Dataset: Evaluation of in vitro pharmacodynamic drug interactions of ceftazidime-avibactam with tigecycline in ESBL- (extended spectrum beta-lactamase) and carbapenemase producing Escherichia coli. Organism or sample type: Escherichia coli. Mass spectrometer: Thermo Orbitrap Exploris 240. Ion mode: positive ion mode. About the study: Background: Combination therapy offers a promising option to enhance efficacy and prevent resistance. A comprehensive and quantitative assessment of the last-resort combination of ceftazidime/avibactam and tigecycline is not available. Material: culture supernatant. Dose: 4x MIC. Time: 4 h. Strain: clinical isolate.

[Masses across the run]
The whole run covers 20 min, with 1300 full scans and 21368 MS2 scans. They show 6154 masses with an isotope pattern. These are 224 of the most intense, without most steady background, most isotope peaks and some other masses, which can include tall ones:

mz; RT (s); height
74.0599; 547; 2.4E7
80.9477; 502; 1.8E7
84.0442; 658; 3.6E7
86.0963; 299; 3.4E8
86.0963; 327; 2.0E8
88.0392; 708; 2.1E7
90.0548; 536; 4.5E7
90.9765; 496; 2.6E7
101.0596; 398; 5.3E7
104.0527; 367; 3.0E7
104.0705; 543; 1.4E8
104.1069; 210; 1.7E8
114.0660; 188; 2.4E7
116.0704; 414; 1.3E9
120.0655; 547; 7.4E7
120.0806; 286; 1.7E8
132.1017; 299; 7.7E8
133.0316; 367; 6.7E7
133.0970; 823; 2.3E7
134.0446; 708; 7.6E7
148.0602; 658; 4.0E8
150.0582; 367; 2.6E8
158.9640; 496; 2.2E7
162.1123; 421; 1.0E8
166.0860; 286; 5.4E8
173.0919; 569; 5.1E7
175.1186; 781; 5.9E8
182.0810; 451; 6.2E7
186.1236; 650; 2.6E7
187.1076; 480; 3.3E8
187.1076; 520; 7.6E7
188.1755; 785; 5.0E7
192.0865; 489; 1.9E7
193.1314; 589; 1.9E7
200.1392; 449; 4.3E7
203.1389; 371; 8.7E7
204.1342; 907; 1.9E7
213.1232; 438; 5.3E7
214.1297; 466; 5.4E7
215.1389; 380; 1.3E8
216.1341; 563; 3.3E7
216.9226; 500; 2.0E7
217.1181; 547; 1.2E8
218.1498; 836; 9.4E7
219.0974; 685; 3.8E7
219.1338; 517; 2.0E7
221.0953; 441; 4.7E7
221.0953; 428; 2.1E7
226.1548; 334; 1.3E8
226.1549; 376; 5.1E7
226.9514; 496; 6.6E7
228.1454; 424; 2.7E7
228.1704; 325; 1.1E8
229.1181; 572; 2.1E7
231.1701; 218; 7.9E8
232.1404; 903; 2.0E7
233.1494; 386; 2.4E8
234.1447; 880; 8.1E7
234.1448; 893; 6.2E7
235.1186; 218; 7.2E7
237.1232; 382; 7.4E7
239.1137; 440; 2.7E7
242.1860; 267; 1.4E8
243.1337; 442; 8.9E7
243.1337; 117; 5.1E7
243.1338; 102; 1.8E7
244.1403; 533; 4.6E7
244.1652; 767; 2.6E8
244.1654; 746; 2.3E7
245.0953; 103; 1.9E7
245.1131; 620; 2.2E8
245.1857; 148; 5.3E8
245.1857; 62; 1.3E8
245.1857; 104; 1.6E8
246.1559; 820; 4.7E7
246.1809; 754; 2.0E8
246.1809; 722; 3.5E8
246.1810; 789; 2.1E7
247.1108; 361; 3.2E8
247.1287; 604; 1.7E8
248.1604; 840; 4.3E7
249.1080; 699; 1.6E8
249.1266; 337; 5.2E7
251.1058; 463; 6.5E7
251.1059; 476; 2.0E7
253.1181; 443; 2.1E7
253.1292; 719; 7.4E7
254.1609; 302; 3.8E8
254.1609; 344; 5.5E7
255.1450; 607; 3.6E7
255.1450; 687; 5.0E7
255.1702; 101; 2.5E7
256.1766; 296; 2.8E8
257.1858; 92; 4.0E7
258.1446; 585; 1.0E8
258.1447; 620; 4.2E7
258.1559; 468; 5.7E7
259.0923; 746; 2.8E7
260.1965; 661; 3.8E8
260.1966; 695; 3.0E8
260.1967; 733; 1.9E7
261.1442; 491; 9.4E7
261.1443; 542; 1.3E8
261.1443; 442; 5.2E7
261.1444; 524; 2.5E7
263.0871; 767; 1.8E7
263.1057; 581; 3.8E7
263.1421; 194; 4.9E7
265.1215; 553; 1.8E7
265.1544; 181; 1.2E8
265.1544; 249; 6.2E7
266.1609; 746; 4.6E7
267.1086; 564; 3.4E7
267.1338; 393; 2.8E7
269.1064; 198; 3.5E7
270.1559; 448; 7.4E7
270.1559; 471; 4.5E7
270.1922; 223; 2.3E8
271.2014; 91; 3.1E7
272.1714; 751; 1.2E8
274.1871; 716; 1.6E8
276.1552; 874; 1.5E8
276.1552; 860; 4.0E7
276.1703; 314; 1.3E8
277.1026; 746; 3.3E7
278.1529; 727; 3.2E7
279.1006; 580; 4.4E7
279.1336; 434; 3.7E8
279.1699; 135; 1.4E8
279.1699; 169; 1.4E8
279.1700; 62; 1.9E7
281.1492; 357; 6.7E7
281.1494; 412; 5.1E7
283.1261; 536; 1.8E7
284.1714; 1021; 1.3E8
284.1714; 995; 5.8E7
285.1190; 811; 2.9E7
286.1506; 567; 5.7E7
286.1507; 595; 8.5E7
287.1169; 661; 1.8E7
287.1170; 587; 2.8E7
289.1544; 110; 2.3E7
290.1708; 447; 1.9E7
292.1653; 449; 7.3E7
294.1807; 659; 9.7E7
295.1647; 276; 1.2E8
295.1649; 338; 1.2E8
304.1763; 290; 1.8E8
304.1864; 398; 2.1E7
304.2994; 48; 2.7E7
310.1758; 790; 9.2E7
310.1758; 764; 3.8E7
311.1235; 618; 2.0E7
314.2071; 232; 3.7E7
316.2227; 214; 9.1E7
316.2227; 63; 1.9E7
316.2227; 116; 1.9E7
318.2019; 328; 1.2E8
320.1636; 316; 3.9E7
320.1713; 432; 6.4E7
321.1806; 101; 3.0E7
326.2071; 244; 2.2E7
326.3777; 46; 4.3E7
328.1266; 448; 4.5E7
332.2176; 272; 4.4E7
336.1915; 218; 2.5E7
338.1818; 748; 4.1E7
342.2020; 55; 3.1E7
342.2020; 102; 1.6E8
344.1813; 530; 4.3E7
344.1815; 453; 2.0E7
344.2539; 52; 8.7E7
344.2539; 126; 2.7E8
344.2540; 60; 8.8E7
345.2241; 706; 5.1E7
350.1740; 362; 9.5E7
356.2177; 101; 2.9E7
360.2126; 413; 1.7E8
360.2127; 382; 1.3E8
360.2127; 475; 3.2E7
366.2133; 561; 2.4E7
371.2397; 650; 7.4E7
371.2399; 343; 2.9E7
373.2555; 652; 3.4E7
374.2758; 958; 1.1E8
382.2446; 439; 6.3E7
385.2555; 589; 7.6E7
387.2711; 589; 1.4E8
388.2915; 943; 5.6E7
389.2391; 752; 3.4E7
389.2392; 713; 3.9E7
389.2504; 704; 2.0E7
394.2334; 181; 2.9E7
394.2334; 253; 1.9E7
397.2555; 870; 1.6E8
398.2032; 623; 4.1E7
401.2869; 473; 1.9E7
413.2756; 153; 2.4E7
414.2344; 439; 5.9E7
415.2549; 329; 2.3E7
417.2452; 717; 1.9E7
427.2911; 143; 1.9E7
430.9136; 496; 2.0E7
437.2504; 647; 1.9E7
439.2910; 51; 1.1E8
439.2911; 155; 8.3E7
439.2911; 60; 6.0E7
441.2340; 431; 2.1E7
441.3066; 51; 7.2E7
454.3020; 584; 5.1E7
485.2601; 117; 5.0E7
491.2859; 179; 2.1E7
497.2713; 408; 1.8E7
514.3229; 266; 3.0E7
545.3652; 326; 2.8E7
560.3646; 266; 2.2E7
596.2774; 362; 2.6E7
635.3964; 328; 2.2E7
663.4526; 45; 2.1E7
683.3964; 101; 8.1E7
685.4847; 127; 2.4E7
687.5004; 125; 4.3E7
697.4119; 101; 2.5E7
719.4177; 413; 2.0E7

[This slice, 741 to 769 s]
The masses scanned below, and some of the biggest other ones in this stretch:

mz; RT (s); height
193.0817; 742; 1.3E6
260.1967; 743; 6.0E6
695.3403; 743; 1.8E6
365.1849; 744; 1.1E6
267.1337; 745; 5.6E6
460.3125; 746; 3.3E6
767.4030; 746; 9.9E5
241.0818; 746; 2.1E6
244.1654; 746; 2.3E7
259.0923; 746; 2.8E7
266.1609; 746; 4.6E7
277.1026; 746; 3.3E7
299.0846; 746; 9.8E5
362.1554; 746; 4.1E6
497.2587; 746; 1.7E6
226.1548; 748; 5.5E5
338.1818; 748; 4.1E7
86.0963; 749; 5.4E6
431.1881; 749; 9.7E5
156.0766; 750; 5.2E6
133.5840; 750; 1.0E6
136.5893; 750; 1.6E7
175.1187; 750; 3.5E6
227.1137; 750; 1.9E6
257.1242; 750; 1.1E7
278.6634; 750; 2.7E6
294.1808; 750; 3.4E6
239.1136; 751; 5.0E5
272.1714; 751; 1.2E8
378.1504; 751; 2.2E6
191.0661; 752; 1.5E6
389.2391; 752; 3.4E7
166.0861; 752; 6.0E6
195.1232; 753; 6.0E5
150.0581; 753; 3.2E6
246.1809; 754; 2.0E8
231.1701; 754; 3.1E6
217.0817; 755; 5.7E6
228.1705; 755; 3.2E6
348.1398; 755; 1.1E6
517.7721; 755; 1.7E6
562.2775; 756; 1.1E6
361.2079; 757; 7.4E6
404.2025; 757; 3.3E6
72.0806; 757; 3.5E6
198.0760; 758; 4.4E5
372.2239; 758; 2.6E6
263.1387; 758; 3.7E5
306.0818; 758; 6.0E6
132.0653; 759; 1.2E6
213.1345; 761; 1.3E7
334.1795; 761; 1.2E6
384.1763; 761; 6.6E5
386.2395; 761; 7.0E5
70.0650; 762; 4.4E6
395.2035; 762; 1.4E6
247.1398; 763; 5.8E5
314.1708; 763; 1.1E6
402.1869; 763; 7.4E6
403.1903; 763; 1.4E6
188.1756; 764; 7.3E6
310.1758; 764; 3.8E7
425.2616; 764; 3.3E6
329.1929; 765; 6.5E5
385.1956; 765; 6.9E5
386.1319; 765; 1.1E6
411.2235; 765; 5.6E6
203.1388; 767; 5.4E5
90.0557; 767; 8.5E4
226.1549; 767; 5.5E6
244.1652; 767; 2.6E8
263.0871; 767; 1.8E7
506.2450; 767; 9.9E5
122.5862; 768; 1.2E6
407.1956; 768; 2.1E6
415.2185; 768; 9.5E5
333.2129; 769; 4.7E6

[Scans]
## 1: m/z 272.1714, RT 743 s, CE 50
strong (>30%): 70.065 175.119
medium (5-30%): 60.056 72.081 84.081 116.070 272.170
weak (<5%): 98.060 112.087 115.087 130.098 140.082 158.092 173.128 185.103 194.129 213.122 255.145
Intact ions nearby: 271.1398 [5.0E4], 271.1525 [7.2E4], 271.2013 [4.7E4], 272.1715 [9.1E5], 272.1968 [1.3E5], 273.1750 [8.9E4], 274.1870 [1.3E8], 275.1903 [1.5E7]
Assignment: Likely formula C11H21N5O3 ([M+H]+, ion C11H22N5O3+). Estimated probability 0.98. Likely class: Carboxylic acids and derivatives.
Candidates for C11H21N5O3 [M+H]+, with the chance of each:
- NC(N)=NCCCC(N)C(=O)N1CCCC1C(=O)O (40%)
- Prolylarginine, N=C(N)NCCCC(NC(=O)C1CCCN1)C(=O)O (7%)
- something else (53%)
Annotated peaks:
- m/z 272.170 C11H22N5O3+ (precursor)
- m/z 255.145 C11H19N4O3+
- m/z 175.119 C6H15N4O2+
- m/z 116.070 C5H10NO2+
- m/z 112.087 C5H10N3+
- m/z 84.081 C5H10N+
- m/z 72.081 C4H10N+
- m/z 70.065 C4H8N+

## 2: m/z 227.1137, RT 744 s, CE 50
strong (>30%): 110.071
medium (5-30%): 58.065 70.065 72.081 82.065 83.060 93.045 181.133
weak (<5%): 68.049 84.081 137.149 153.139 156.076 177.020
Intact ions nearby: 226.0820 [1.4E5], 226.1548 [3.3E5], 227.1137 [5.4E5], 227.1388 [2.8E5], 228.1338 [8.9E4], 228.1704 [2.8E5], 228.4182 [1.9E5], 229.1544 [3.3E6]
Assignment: Likely formula C9H14N4O3 ([M+H]+, ion C9H15N4O3+). Estimated probability 1.00. Likely class: Carboxylic acids and derivatives.
Candidates for C9H14N4O3 [M+H]+, with the chance of each:
- CC(NC(=O)C(N)Cc1cnc[nH]1)C(=O)O (12%)
- Alanylhistidine, CC(N)C(=O)NC(Cc1cnc[nH]1)C(=O)O (3%)
- something else (85%)
Annotated peaks:
- m/z 110.071 C5H8N3+
- m/z 93.045 C5H5N2+
- m/z 84.081 C5H10N+
- m/z 83.060 C4H7N2+
- m/z 82.065 C5H8N+
- m/z 72.081 C4H10N+
- m/z 70.065 C4H8N+
- m/z 58.065 C3H8N+

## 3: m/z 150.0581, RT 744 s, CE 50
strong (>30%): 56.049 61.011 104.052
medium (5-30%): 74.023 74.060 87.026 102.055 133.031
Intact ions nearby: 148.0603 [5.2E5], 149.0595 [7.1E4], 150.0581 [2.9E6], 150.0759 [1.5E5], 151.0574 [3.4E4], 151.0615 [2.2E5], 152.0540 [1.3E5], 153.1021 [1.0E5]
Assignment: [M+H]+, C5H11NO2S, CSCCC(N)C(=O)O, Methionine [level 2]. Class: Organic acids and derivatives > Carboxylic acids and derivatives.
Annotated peaks:
- m/z 133.031 C5H9O2S+
- m/z 104.052 C4H10NS+
- m/z 102.055 C4H8NO2+
- m/z 87.026 C4H7S+
- m/z 74.060 C3H8NO+
- m/z 74.023 C2H4NO2+
- m/z 61.011 C2H5S+
- m/z 56.049 C3H6N+

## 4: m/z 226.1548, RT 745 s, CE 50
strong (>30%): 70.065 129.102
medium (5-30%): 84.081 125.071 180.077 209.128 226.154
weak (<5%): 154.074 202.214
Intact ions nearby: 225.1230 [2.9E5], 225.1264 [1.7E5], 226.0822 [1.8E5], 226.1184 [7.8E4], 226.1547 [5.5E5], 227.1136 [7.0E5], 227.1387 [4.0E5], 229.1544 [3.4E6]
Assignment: Composition C11H20N3O2+; not identified further. Estimated probability 1.00. Likely class: Carboxylic acids and derivatives.
Annotated peaks:
- m/z 226.154 C11H20N3O2+ (precursor)
- m/z 209.128 C11H17N2O2+
- m/z 129.102 C6H13N2O+
- m/z 125.071 C6H9N2O+
- m/z 84.081 C5H10N+
- m/z 70.065 C4H8N+

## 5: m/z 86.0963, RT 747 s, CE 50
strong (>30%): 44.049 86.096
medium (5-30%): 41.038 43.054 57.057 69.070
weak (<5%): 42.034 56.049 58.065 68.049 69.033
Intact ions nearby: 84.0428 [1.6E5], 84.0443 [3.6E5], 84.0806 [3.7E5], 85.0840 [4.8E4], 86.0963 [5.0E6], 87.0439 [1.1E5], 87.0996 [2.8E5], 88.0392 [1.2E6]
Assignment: Composition C5H12N+; not identified further. Possibly formed in the source. Estimated probability 1.00.
Annotated peaks:
- m/z 86.096 C5H12N+ (precursor)
- m/z 69.070 C5H9+
- m/z 58.065 C3H8N+
- m/z 44.049 C2H6N+
- m/z 43.054 C3H7+
- m/z 42.034 C2H4N+
- m/z 41.038 C3H5+

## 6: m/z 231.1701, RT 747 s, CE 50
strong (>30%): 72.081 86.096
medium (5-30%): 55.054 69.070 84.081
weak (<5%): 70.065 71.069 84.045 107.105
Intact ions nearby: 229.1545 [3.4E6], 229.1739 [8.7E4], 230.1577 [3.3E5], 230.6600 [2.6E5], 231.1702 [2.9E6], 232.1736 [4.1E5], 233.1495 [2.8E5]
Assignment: Level 3: C11H22N2O3 | [M+H]+ | ValylIsoleucine or isomer | CCC(C)C(NC(=O)C(N)C(C)C)C(=O)O. Compound class: Carboxylic acids and derivatives.
Annotated peaks:
- m/z 86.096 C5H12N+
- m/z 84.081 C5H10N+
- m/z 72.081 C4H10N+
- m/z 70.065 C4H8N+
- m/z 55.054 C4H7+

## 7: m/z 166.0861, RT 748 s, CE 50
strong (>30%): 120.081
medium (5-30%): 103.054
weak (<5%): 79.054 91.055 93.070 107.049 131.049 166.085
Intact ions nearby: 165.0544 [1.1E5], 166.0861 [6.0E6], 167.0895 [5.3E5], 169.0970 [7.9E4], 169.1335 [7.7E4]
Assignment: Neutral formula C9H11NO2 ([M+H]+); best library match Phenylalanine, SMILES c1cccc(CC(N)C(=O)O)c1. Stereochemistry is not determined. (Organic acids and derivatives / Carboxylic acids and derivatives).
Annotated peaks:
- m/z 166.085 C9H12NO2+ (precursor)
- m/z 131.049 C9H7O+
- m/z 120.081 C8H10N+
- m/z 107.049 C7H7O+
- m/z 103.054 C8H7+
- m/z 93.070 C7H9+
- m/z 91.055 C7H7+
- m/z 79.054 C6H7+

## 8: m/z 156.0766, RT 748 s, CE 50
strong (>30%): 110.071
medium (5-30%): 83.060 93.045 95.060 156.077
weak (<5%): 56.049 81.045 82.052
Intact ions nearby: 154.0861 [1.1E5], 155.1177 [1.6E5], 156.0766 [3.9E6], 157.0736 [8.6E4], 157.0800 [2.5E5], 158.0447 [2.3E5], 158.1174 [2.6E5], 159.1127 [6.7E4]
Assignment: [M+H]+, C6H9N3O2, NC(Cc1cnc[nH]1)C(=O)O, histidine [level 2]. Belongs to Carboxylic acids and derivatives.
Annotated peaks:
- m/z 156.077 C6H10N3O2+ (precursor)
- m/z 110.071 C5H8N3+ histidine immonium
- m/z 95.060 C5H7N2+
- m/z 93.045 C5H5N2+
- m/z 83.060 C4H7N2+ (piece *Cc1cnc[nH]1)
- m/z 81.045 C4H5N2+ (piece *Cc1cnc[nH]1)
- m/z 56.049 C3H6N+

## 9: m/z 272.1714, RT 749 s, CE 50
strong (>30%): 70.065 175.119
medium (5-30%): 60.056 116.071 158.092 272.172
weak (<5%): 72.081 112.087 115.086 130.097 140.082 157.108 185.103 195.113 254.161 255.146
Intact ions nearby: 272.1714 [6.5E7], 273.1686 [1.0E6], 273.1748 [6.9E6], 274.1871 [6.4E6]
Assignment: Likely formula C11H21N5O3 ([M+H]+, ion C11H22N5O3+). Estimated probability 0.98. Likely class: Carboxylic acids and derivatives.
Candidates for C11H21N5O3 [M+H]+, with the chance of each:
- NC(N)=NCCCC(N)C(=O)N1CCCC1C(=O)O (40%)
- Prolylarginine, N=C(N)NCCCC(NC(=O)C1CCCN1)C(=O)O (7%)
- something else (53%)
Annotated peaks:
- m/z 272.172 C11H22N5O3+ (precursor)
- m/z 255.146 C11H19N4O3+
- m/z 175.119 C6H15N4O2+
- m/z 158.092 C6H12N3O2+
- m/z 140.082 C6H10N3O+
- m/z 130.097 C5H12N3O+
- m/z 116.071 C5H10NO2+
- m/z 112.087 C5H10N3+
- m/z 70.065 C4H8N+

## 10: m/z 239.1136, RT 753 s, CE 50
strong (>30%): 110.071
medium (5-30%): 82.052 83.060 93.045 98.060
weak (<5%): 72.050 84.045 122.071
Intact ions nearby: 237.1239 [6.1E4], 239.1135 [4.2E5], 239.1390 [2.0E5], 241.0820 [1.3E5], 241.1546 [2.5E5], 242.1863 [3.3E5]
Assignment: Composition C10H15N4O3+; not identified further. Estimated probability 0.99. Likely class: Carboxylic acids and derivatives.
Candidates for C10H16N4O4 [M+H-H2O]+, with the chance of each:
- Histidylthreonine, CC(O)C(NC(=O)C(N)Cc1c[nH]cn1)C(=O)O (17%)
- Thr-His, CC(O)C(N)C(=O)NC(Cc1cnc[nH]1)C(=O)O (4%)
- something else (79%)
Annotated peaks:
- m/z 110.071 C5H8N3+
- m/z 98.060 C5H8NO+
- m/z 93.045 C5H5N2+
- m/z 84.045 C4H6NO+
- m/z 83.060 C4H7N2+

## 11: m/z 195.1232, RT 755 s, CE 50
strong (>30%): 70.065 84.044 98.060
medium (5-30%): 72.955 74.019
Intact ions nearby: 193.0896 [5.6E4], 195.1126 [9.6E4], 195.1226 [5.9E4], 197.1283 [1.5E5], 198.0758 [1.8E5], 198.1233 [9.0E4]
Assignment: Low-mass fragments fit 98.060 C5H8NO+, 84.044 C4H6NO+, 70.065 C4H8N+. Formula: undetermined. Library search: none. The spectrum may be mixed.

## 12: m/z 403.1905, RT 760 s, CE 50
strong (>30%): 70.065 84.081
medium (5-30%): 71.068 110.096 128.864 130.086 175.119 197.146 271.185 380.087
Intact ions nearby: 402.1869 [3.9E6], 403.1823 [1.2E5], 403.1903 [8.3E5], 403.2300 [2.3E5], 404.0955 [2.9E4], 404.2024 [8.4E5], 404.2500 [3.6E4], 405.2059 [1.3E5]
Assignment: Low-mass fragments fit 130.086 C6H12NO2+, 110.096 C7H12N+, 84.081 C5H10N+, 70.065 C4H8N+. Formula: undetermined. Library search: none.

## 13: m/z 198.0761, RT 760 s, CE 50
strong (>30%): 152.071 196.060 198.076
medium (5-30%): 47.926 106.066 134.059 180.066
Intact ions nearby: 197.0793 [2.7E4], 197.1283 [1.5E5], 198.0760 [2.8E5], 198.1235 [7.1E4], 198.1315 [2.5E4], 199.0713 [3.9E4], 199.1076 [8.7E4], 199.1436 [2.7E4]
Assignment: Likely formula C9H11NO4 ([M+H]+, ion C9H12NO4+). Estimated probability 0.81.
Candidates for C9H11NO4 [M+H]+, with the chance of each:
- dopa, NC(Cc1ccc(O)c(O)c1)C(=O)O (16%)
- 2-(4-hydroxy-3,5-dimethyl-6-oxo-1H-pyridin-2-yl)acetic acid, Cc1c(O)nc(CC(=O)O)c(C)c1O (6%)
- 3-hydroxy-2-(4-hydroxyanilino)propanoic acid, O=C(O)C(CO)Nc1ccc(O)cc1 (5%)
- something else (73%)
Annotated peaks:
- m/z 198.076 C9H12NO4+ (precursor)
- m/z 152.071 C8H10NO2+
- m/z 134.059 C8H8NO+
- m/z 106.066 C7H8N+

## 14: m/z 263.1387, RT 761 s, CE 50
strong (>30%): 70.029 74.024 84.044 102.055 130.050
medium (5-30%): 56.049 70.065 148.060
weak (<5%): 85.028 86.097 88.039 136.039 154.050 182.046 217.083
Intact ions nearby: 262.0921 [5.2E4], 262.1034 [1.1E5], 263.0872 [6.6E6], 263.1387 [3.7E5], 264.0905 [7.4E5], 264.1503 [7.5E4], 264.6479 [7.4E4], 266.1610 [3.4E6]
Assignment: Ion formula probably C14H19N2O3+. Possibly formed in the source. Estimated probability 0.84. The spectrum may be mixed.
Annotated peaks:
- m/z 130.050 C5H8NO3+
- m/z 102.055 C4H8NO2+
- m/z 88.039 C3H6NO2+
- m/z 84.044 C4H6NO+
- m/z 74.024 C2H4NO2+
- m/z 70.065 C4H8N+
- m/z 70.029 C3H4NO+
- m/z 56.049 C3H6N+

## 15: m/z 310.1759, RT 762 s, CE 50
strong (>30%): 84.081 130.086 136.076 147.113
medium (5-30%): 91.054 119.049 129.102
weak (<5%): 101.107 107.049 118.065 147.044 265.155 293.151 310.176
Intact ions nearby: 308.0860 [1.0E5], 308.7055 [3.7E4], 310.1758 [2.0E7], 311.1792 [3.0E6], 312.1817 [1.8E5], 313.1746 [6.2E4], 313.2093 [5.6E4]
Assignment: [M+H]+ of C15H23N3O4; probably tyrosyllysine, NCCCCC(NC(=O)C(N)Cc1ccc(O)cc1)C(=O)O or a near isomer. Estimated probability 0.73. Likely class: Carboxylic acids and derivatives.
Annotated peaks:
- m/z 310.176 C15H24N3O4+ (precursor)
- m/z 147.113 C6H15N2O2+
- m/z 136.076 C8H10NO+
- m/z 130.086 C6H12NO2+
- m/z 129.102 C6H13N2O+
- m/z 119.049 C8H7O+
- m/z 91.054 C7H7+
- m/z 84.081 C5H10N+

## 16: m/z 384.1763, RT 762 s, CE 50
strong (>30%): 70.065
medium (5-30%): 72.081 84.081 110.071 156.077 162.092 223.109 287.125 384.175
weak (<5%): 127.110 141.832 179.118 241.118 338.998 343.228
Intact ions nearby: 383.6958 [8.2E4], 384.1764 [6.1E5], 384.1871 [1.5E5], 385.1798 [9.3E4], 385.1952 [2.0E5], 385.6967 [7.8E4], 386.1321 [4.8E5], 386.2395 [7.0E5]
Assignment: Ion formula probably C17H26N3O7+. Estimated probability 0.61.
Annotated peaks:
- m/z 384.175 C17H26N3O7+ (precursor)
- m/z 241.118 C11H17N2O4+
- m/z 223.109 C11H15N2O3+
- m/z 179.118 C10H15N2O+
- m/z 162.092 C10H12NO+
- m/z 156.077 C6H10N3O2+
- m/z 110.071 C5H8N3+
- m/z 84.081 C5H10N+
- m/z 72.081 C4H10N+
- m/z 70.065 C4H8N+

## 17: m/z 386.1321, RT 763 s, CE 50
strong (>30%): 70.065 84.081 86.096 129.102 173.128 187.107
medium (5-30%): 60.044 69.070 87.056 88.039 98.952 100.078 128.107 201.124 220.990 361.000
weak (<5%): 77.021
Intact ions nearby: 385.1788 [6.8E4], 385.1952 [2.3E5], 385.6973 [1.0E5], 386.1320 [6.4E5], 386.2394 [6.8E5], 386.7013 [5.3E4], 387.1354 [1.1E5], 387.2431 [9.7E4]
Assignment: Likely formula C12H24N3O9P ([M+H]+, ion C12H25N3O9P+). Estimated probability 0.76. The spectrum may be mixed.
Candidates for C12H24N3O9P [M+H]+, with the chance of each:
- CC(C)CC(NC(=O)C(N)CO)C(=O)NC(COP(=O)(O)O)C(=O)O (in silico) (7%)
- CCC(C)C(NC(=O)C(N)CO)C(=O)NC(COP(=O)(O)O)C(=O)O (in silico) (4%)
- something else (89%)
Annotated peaks:
- m/z 201.124 C9H17N2O3+
- m/z 187.107 C8H15N2O3+
- m/z 173.128 C8H17N2O2+
- m/z 129.102 C6H13N2O+
- m/z 128.107 C7H14NO+
- m/z 88.039 C3H6NO2+
- m/z 87.056 C3H7N2O+
- m/z 86.096 C5H12N+
- m/z 84.081 C5H10N+
- m/z 70.065 C4H8N+
- m/z 69.070 C5H9+
- m/z 60.044 C2H6NO+

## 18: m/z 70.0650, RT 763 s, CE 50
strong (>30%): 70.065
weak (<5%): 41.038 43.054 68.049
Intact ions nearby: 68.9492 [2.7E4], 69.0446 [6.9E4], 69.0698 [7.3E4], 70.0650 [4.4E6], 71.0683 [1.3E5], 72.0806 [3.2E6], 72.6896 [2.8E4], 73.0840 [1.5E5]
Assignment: Composition C4H8N+; not identified further. Estimated probability 0.99.
Annotated peaks:
- m/z 70.065 C4H8N+ (precursor)
- m/z 43.054 C3H7+
- m/z 41.038 C3H5+

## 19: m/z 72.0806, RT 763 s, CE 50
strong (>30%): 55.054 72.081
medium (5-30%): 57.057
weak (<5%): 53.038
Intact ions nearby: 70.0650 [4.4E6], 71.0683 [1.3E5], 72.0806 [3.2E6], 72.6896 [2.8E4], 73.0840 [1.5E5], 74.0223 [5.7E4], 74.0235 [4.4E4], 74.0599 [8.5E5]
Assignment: Composition C4H10N+; not identified further. Possibly formed in the source. Estimated probability 1.00.
Annotated peaks:
- m/z 72.081 C4H10N+ (precursor)
- m/z 55.054 C4H7+

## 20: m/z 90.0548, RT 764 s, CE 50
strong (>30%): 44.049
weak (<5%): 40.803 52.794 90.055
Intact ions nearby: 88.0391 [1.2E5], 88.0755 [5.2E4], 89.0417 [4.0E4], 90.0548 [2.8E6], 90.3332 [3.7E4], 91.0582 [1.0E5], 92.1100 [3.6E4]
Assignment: Likely formula C3H7NO2 ([M+H]+, ion C3H8NO2+). Estimated probability 0.92. Likely class: Carboxylic acids and derivatives. A better scan would help confirm this.
Candidates for C3H7NO2 [M+H]+, with the chance of each:
- Alanine, CC(N)C(=O)O (46%)
- Sarcosine, CNCC(=O)O (12%)
- something else (42%)
Annotated peaks:
- m/z 90.055 C3H8NO2+ (precursor)
- m/z 44.049 C2H6N+

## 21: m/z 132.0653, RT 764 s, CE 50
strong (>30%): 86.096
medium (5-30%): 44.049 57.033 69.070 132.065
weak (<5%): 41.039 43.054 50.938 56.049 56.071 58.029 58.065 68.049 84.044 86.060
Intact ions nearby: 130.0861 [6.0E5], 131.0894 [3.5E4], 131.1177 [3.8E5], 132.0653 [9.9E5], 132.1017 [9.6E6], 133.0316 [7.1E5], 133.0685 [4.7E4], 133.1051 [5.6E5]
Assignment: Composition C5H10NO3+; not identified further. Some main peaks are unassigned, so the spectrum may be mixed. The spectrum may be mixed.

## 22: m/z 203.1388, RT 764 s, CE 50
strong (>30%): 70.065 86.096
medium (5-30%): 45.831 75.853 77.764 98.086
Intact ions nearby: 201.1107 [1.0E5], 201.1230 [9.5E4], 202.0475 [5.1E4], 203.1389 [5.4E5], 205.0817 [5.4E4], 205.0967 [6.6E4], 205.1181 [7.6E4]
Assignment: Likely formula C9H18N2O3 ([M+H]+, ion C9H19N2O3+). Estimated probability 0.72. Likely class: Carboxylic acids and derivatives.
Candidates for C9H18N2O3 [M+H]+, with the chance of each:
- Leu-ala, CC(C)CC(N)C(=O)NC(C)C(=O)O (15%)
- Ala-Ile, CCC(C)C(NC(=O)C(C)N)C(=O)O (4%)
- Ala-Leu, CC(C)CC(NC(=O)C(C)N)C(=O)O (3%)
- something else (78%)
Annotated peaks:
- m/z 86.096 C5H12N+
- m/z 70.065 C4H8N+

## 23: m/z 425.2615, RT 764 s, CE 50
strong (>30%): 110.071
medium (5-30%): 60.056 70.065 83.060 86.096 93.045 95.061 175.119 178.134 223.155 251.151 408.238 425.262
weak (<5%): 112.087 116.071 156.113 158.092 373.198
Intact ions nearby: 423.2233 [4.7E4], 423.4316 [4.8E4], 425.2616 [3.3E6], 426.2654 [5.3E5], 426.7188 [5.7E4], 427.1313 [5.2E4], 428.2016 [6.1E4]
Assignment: [M+H]+ of C18H32N8O4; a weak lead is CC(C)CC(NC(=O)C(N)Cc1cnc[nH]1)C(=O)NC(CCCN=C(N)N)C(=O)O or something close to it. Estimated probability 0.53. Likely class: Polypeptides.
Candidates for C18H32N8O4 [M+H]+, with the chance of each:
- CC(C)CC(NC(=O)C(N)Cc1cnc[nH]1)C(=O)NC(CCCN=C(N)N)C(=O)O (17%)
- histidylisoleucylarginine, CCC(C)C(NC(=O)C(N)Cc1cnc[nH]1)C(=O)NC(CCCN=C(N)N)C(=O)O (11%)
- something else (72%)
Annotated peaks:
- m/z 425.262 C18H33N8O4+ (precursor)
- m/z 251.151 C12H19N4O2+
- m/z 223.155 C11H19N4O+
- m/z 178.134 C10H16N3+
- m/z 175.119 C6H15N4O2+
- m/z 116.071 C5H10NO2+
- m/z 110.071 C5H8N3+
- m/z 95.061 C5H7N2+
- m/z 93.045 C5H5N2+
- m/z 86.096 C5H12N+
- m/z 83.060 C4H7N2+
- m/z 70.065 C4H8N+

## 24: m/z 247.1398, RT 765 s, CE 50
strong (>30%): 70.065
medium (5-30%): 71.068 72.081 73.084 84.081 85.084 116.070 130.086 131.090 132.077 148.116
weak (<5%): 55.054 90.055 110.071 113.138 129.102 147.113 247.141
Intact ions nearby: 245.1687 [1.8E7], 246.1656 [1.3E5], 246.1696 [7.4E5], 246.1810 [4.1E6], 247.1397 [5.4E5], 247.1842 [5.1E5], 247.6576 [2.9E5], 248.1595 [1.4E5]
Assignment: Ion formula probably C9H19N4O4+. Estimated probability 0.53. Likely class: Carboxylic acids and derivatives. The spectrum may be mixed.
Annotated peaks:
- m/z 247.141 C9H19N4O4+ (precursor)
- m/z 147.113 C6H15N2O2+
- m/z 132.077 C4H10N3O2+
- m/z 130.086 C6H12NO2+
- m/z 129.102 C6H13N2O+
- m/z 116.070 C5H10NO2+
- m/z 110.071 C5H8N3+
- m/z 90.055 C3H8NO2+
- m/z 84.081 C5H10N+
- m/z 72.081 C4H10N+
- m/z 70.065 C4H8N+
- m/z 55.054 C4H7+

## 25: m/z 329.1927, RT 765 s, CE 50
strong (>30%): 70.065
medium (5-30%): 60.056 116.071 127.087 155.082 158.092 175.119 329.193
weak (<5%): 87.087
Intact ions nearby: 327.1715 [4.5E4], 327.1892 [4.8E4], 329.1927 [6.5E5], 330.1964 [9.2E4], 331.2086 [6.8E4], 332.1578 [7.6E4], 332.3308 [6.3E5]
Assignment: [M+H]+ of C13H24N6O4; a weak lead is H-Gly-Pro-Arg-OH, NCC(=O)N1CCCC1C(=O)NC(CCCN=C(N)N)C(=O)O or something close to it. Estimated probability 0.68. Likely class: Polypeptides.
Annotated peaks:
- m/z 329.193 C13H25N6O4+ (precursor)
- m/z 175.119 C6H15N4O2+
- m/z 158.092 C6H12N3O2+
- m/z 155.082 C7H11N2O2+
- m/z 127.087 C6H11N2O+
- m/z 116.071 C5H10NO2+
- m/z 70.065 C4H8N+

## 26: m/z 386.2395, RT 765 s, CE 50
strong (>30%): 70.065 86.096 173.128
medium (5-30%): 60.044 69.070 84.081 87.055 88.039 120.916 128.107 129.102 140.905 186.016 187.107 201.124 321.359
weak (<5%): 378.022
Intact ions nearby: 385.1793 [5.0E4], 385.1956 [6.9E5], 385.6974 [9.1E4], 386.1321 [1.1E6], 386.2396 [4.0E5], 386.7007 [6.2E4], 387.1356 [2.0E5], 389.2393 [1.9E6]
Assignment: Likely formula C17H31N5O5 ([M+H]+, ion C17H32N5O5+). Estimated probability 0.84. Likely class: Polypeptides. The spectrum may be mixed.
Candidates for C17H31N5O5 [M+H]+, with the chance of each:
- CC(N)C(=O)NC(CCCCN)C(=O)N1CCCC1C(=O)NC(C)C(=O)O (in silico) (7%)
- CC(NC(=O)C1CCCN1C(=O)C(C)NC(=O)C(N)CCCCN)C(=O)O (in silico) (3%)
- something else (90%)
Annotated peaks:
- m/z 201.124 C9H17N2O3+
- m/z 187.107 C8H15N2O3+
- m/z 173.128 C8H17N2O2+
- m/z 129.102 C6H13N2O+
- m/z 128.107 C7H14NO+
- m/z 88.039 C3H6NO2+
- m/z 87.055 C3H7N2O+
- m/z 86.096 C5H12N+
- m/z 84.081 C5H10N+
- m/z 70.065 C4H8N+
- m/z 69.070 C5H9+
- m/z 60.044 C2H6NO+

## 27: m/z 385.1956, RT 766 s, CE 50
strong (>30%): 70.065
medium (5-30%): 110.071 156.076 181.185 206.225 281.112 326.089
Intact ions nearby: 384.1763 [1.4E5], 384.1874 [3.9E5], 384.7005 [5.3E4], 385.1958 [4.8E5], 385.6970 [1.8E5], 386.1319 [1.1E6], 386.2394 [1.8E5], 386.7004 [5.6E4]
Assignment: Low-mass fragments fit 110.071 C5H8N3+, 70.065 C4H8N+. Formula: undetermined. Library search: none.

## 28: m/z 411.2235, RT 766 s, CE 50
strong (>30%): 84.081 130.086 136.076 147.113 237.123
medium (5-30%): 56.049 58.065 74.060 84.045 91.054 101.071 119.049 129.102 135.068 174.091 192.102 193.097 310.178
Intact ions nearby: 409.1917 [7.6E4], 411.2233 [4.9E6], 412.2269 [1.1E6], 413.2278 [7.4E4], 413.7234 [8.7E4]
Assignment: [M+H]+ of C19H30N4O6; probably Thr-Tyr-Lys, CC(O)C(N)C(=O)NC(Cc1ccc(O)cc1)C(=O)NC(CCCCN)C(=O)O or a near isomer. Estimated probability 0.74. Likely class: Polypeptides.
Annotated peaks:
- m/z 237.123 C12H17N2O3+
- m/z 193.097 C10H13N2O2+
- m/z 192.102 C11H14NO2+
- m/z 174.091 C11H12NO+
- m/z 147.113 C6H15N2O2+
- m/z 136.076 C8H10NO+
- m/z 135.068 C8H9NO+•
- m/z 130.086 C6H12NO2+
- m/z 129.102 C6H13N2O+
- m/z 119.049 C8H7O+
- m/z 101.071 C4H9N2O+
- m/z 91.054 C7H7+
- m/z 84.081 C5H10N+
- m/z 84.045 C4H6NO+
- m/z 74.060 C3H8NO+
- m/z 58.065 C3H8N+
- m/z 56.049 C3H6N+

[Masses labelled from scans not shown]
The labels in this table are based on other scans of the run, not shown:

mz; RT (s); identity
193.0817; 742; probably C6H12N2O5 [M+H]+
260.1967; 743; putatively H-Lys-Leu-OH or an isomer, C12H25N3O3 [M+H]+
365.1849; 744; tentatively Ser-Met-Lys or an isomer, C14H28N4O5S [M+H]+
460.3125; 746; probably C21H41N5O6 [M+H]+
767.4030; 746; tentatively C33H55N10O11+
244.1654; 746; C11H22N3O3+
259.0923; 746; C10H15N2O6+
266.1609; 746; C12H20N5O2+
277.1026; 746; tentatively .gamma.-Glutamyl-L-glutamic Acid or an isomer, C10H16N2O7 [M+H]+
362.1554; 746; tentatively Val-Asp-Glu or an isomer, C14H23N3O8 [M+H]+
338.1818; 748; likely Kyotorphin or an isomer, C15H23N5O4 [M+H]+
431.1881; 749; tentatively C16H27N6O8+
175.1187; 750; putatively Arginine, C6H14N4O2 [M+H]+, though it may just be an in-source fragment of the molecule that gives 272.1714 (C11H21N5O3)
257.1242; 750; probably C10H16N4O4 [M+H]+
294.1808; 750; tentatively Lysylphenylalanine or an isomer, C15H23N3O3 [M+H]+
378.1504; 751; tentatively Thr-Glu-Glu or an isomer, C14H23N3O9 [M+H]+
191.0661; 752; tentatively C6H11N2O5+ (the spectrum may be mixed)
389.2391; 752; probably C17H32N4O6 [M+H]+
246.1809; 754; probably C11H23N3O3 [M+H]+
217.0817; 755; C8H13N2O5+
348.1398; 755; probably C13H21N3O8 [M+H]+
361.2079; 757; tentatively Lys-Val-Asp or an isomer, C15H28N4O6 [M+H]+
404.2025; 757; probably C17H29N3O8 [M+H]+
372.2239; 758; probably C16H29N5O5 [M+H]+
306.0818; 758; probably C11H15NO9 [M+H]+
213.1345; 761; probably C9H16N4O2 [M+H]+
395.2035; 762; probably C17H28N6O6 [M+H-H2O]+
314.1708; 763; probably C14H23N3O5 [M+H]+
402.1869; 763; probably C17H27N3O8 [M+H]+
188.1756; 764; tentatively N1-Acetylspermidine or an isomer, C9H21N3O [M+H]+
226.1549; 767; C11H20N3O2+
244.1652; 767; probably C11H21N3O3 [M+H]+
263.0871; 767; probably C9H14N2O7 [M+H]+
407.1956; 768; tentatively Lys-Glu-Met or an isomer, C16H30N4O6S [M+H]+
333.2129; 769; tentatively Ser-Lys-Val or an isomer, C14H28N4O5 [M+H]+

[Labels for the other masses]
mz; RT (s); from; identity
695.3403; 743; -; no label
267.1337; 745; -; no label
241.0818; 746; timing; probably [M+H-2H2O]+ of the molecule that gives 277.1026 (tentatively .gamma.-Glutamyl-L-glutamic Acid or an isomer)
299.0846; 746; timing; probably [M+Na]+ of the molecule that gives 277.1026 (tentatively .gamma.-Glutamyl-L-glutamic Acid or an isomer)
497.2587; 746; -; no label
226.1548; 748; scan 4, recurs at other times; C11H20N3O2+ (perhaps background, or a peak's tail)
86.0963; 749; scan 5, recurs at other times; C5H12N+ (perhaps background, or a peak's tail)
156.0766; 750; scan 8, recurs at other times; putatively histidine, C6H9N3O2 [M+H]+ (perhaps background, or a peak's tail)
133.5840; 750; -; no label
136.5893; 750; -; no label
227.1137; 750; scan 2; probably C9H14N4O3 [M+H]+
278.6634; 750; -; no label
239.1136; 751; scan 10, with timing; probably [M+H-H2O]+ of the molecule that gives 257.1242 (C10H16N4O4)
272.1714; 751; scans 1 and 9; probably C11H21N5O3 [M+H]+
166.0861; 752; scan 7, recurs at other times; putatively Phenylalanine, C9H11NO2 [M+H]+ (perhaps background, or a peak's tail)
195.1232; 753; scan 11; no label
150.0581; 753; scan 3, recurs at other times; putatively Methionine, C5H11NO2S [M+H]+ (perhaps background, or a peak's tail)
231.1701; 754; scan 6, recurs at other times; tentatively ValylIsoleucine or an isomer, C11H22N2O3 [M+H]+ (perhaps background, or a peak's tail)
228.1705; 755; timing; probably [M+H-H2O]+ of the molecule that gives 246.1809 (C11H23N3O3)
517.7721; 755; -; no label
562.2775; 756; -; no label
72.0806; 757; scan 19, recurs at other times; C4H10N+ (perhaps background, or a peak's tail)
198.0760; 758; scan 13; probably C9H11NO4 [M+H]+
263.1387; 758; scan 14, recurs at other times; tentatively C14H19N2O3+ (the spectrum may be mixed) (perhaps background, or a peak's tail)
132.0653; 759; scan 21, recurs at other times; probably C5H10NO3+ (the spectrum may be mixed) (perhaps background, or a peak's tail)
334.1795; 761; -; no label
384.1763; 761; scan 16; tentatively C17H26N3O7+
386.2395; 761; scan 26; probably C17H31N5O5 [M+H]+ (the spectrum may be mixed)
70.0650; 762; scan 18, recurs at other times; C4H8N+ (perhaps background, or a peak's tail)
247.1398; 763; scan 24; tentatively C9H19N4O4+ (the spectrum may be mixed)
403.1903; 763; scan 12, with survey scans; probably an isotope peak of 402.1869
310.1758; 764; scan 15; likely tyrosyllysine or an isomer, C15H23N3O4 [M+H]+
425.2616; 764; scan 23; tentatively CC(C)CC(NC(=O)C(N)Cc1cnc[nH]1)C(=O)NC(CCCN=C(N)N)C(=O)O or an isomer, C18H32N8O4 [M+H]+
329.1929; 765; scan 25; tentatively H-Gly-Pro-Arg-OH or an isomer, C13H24N6O4 [M+H]+
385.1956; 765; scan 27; no label
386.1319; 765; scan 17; probably C12H24N3O9P [M+H]+ (the spectrum may be mixed)
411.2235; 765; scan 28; likely Thr-Tyr-Lys or an isomer, C19H30N4O6 [M+H]+
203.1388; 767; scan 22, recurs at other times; probably C9H18N2O3 [M+H]+ (perhaps background, or a peak's tail)
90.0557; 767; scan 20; probably C3H7NO2 [M+H]+
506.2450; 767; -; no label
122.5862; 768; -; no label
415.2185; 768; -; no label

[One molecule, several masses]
- At 746 s, 3 masses probably come from one molecule, tentatively .gamma.-Glutamyl-L-glutamic Acid or an isomer (C10H16N2O7): 277.1026 [M+H]+, 299.0846 [M+Na]+ and 241.0818 [M+H-2H2O]+.
- At 750 s, 2 masses probably come from one molecule, C10H16N4O4: 257.1242 [M+H]+ and 239.1136 [M+H-H2O]+.
- At 754 s, 2 masses probably come from one molecule, C11H23N3O3: 246.1809 [M+H]+ and 228.1705 [M+H-H2O]+.